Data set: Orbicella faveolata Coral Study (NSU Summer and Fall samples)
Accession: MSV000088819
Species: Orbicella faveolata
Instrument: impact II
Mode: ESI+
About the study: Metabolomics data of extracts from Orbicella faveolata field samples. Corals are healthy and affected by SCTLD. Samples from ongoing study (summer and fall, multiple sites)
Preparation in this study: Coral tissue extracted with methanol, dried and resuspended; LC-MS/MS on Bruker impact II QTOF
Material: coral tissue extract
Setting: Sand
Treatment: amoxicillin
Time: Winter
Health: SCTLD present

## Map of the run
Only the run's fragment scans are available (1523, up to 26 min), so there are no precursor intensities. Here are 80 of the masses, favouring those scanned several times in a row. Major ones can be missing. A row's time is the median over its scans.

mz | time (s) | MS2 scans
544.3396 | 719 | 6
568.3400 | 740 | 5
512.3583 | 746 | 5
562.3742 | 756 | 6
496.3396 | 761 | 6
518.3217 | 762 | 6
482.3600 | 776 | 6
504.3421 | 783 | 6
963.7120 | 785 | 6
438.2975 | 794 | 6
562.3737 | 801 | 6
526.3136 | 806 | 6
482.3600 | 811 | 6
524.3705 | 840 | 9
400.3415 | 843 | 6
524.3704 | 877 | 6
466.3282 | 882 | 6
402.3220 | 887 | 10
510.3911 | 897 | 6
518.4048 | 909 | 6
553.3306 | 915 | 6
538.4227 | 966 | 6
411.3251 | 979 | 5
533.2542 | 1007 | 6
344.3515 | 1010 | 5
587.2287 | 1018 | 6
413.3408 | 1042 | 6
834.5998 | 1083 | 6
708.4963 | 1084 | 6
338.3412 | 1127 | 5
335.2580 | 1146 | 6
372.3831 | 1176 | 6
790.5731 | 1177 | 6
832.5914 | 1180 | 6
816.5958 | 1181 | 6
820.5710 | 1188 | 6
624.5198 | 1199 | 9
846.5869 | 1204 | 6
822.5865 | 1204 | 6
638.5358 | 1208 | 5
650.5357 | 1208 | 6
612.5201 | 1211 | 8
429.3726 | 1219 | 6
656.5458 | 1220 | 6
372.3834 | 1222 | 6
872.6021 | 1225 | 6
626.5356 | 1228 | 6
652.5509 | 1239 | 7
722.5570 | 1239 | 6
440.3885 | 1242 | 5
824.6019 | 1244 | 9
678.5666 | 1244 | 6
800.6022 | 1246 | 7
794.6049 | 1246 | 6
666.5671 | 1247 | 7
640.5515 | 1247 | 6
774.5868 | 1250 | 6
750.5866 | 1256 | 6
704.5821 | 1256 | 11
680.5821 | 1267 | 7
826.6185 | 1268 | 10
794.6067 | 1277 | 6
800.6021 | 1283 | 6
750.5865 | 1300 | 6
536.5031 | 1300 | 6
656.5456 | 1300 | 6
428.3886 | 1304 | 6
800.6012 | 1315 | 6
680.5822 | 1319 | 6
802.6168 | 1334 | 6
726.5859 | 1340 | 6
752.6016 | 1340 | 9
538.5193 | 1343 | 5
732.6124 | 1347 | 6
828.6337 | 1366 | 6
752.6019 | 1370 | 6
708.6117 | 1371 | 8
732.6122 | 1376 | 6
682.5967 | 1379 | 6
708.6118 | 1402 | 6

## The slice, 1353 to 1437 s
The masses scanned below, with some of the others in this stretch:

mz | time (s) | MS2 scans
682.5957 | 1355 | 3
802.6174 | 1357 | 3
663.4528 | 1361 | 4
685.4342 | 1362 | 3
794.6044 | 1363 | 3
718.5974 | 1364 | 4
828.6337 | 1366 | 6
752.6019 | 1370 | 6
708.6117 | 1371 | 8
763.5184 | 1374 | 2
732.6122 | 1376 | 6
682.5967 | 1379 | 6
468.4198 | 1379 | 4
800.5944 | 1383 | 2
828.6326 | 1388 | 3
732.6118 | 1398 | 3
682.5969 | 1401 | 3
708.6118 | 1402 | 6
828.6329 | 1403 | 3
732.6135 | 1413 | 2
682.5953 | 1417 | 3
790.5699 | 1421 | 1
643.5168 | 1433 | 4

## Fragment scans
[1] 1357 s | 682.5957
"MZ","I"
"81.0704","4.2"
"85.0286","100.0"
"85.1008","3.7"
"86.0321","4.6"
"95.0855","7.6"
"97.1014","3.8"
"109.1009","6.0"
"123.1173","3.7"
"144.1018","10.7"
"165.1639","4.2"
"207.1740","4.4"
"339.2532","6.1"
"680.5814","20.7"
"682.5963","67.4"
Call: Tentative formulas, best first: C41H80NO6+ 0.88. Assuming C41H80NO6+: fragment formulas: 339.2532 C20H35O4+, 207.1740 C14H23O+, 165.1639 C12H21+, 109.1009 C8H13+, 95.0855 C7H11+, 85.0286 C4H5O2+, 81.0704 C6H9+.

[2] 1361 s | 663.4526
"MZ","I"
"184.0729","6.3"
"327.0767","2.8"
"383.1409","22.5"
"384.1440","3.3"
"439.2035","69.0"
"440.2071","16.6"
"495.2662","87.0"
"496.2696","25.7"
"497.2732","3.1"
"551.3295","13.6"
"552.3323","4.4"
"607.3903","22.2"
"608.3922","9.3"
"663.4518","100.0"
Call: C42H63O4P, seen as [M+H]+. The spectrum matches Tris(2,4-di-tert-butylphenyl)phosphate, C(C)(C)(C)c1cc(C(C)(C)C)ccc1OP(=O)(Oc1ccc(C(C)(C)C)cc1C(C)(C)C)Oc1ccc(C(C)(C)C)cc1C(C)(C)C (MSI level 2).
Peak assignments: m/z 663.4518 precursor | m/z 607.3903 C38H56O4P+ (loss of C4H8) | m/z 551.3295 C34H48O4P+ | m/z 495.2662 C30H40O4P+ | m/z 439.2035 C26H32O4P+ | m/z 383.1409 C22H24O4P+ | m/z 327.0767 C18H16O4P+

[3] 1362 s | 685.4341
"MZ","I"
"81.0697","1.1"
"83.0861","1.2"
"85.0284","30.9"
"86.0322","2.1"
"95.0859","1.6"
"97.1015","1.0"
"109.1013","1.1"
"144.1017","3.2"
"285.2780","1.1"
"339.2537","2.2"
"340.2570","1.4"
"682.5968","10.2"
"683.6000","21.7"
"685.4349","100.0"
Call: Comes out with scan 2, and together they fit one molecule, C42H63O4P, as [M+H]+ there and [M+Na]+ here. That would make the ion C42H63NaO4P+.

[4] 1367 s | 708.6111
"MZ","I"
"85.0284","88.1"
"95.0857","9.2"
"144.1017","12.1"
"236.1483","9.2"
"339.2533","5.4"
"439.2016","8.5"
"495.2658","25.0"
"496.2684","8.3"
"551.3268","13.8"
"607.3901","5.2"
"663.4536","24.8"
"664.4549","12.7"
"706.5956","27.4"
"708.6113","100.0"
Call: Best ion formula, uncertain: C43H82NO6+.
Peak assignments: m/z 708.6113 precursor | m/z 339.2533 C20H35O4+ | m/z 236.1483 C10H22NO5+ | m/z 95.0857 C7H11+ | m/z 85.0284 C4H5O2+

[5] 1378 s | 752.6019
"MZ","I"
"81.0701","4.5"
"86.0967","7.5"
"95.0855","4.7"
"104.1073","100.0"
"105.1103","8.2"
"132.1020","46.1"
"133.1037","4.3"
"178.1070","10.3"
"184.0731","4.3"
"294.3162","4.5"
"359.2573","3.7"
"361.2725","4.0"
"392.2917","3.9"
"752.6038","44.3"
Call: Best ion formula, uncertain: C44H82NO8+.
Peak assignments: m/z 752.6038 precursor | m/z 361.2725 C23H37O3+ | m/z 294.3162 C20H40N+ | m/z 178.1070 C7H16NO4+ | m/z 132.1020 C6H14NO2+ | m/z 104.1073 C5H14NO+ | m/z 95.0855 C7H11+ | m/z 86.0967 C5H12N+ | m/z 81.0701 C6H9+

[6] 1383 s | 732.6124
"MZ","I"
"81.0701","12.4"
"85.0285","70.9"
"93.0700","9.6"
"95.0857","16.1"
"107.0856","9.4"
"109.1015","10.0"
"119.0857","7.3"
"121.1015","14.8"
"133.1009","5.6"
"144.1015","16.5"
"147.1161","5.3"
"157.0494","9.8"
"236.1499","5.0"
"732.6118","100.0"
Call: Tentative formulas, best first: C45H82NO6+ 0.88. Assuming C45H82NO6+: peaks explained: 236.1499 C10H22NO5+, 157.0494 C7H9O4+, 147.1161 C11H15+, 133.1009 C10H13+, 121.1015 C9H13+, 119.0857 C9H11+, 109.1015 C8H13+, 107.0856 C8H11+, 95.0857 C7H11+, 93.0700 C7H9+, 85.0285 C4H5O2+, 81.0701 C6H9+.

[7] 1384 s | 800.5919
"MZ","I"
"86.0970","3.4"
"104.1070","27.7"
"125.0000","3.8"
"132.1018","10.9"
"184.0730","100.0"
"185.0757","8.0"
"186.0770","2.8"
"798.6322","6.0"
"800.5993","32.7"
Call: Low-mass fragments fit 132.1018 C6H14NO2+, 104.1070 C5H14NO+. Often a marker: 104.1070 (choline); isomers are possible.

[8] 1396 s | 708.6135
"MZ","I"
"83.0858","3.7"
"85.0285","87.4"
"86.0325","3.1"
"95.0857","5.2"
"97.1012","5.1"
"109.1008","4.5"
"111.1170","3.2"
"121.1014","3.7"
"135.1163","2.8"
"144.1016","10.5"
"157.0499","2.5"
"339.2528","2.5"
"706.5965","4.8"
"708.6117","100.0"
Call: Tentative formulas, best first: C43H82NO6+ 0.90. Assuming C43H82NO6+: fragment formulas: 121.1014 C9H13+, 109.1008 C8H13+, 97.1012 C7H13+, 95.0857 C7H11+, 85.0285 C4H5O2+, 83.0858 C6H11+.

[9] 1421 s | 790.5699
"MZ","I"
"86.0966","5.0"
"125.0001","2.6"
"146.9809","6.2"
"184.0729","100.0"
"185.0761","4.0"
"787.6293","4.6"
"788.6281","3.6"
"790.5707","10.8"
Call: Best ion formula, uncertain: C44H82NNaO7P+. (p = 0.74).
Peak assignments: m/z 790.5707 precursor | m/z 146.9809 C2H5NaO4P+ | m/z 86.0966 C5H12N+

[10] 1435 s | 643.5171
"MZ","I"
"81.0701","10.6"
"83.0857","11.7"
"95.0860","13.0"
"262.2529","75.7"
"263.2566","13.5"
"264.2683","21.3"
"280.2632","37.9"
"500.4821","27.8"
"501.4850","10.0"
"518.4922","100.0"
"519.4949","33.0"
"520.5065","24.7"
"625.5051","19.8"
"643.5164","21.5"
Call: Best ion formula, uncertain: C36H72N2O5P+. (p = 0.89).
Peak assignments: m/z 643.5164 precursor | m/z 625.5051 C36H70N2O4P+ (loss of H2O) | m/z 518.4922 C34H64NO2+ | m/z 500.4821 C34H62NO+ | m/z 280.2632 C18H34NO+ | m/z 264.2683 C18H34N+ | m/z 262.2529 C18H32N+ | m/z 95.0860 C7H11+ | m/z 83.0857 C6H11+ | m/z 81.0701 C6H9+

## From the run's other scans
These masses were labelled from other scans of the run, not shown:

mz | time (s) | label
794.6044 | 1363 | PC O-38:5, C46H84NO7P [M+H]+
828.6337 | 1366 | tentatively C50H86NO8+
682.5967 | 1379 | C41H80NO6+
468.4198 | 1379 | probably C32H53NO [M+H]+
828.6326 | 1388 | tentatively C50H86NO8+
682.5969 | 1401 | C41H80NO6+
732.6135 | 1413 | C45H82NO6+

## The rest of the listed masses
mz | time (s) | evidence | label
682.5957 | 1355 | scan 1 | unlabelled
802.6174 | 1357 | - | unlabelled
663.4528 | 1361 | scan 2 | putatively Tris(2,4-di-tert-butylphenyl)phosphate, C42H63O4P [M+H]+, usually a lab contaminant
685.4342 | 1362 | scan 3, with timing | probably [M+Na]+ of the molecule that gives 663.4528 (putatively Tris(2,4-di-tert-butylphenyl)phosphate), usually a lab contaminant
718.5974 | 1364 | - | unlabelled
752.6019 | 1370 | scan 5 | tentatively C44H82NO8+
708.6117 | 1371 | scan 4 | tentatively C43H82NO6+
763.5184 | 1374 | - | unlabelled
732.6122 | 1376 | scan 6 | unlabelled
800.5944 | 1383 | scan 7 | unlabelled
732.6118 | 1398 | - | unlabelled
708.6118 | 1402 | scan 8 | unlabelled
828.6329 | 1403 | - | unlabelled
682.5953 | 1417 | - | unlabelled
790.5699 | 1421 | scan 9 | tentatively C44H82NNaO7P+
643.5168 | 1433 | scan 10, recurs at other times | tentatively C36H72N2O5P+ (perhaps background, or a peak's tail)

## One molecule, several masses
- At 1361 s, 2 masses probably come from one molecule, putatively Tris(2,4-di-tert-butylphenyl)phosphate (C42H63O4P), usually a lab contaminant: 663.4528 [M+H]+ and 685.4342 [M+Na]+.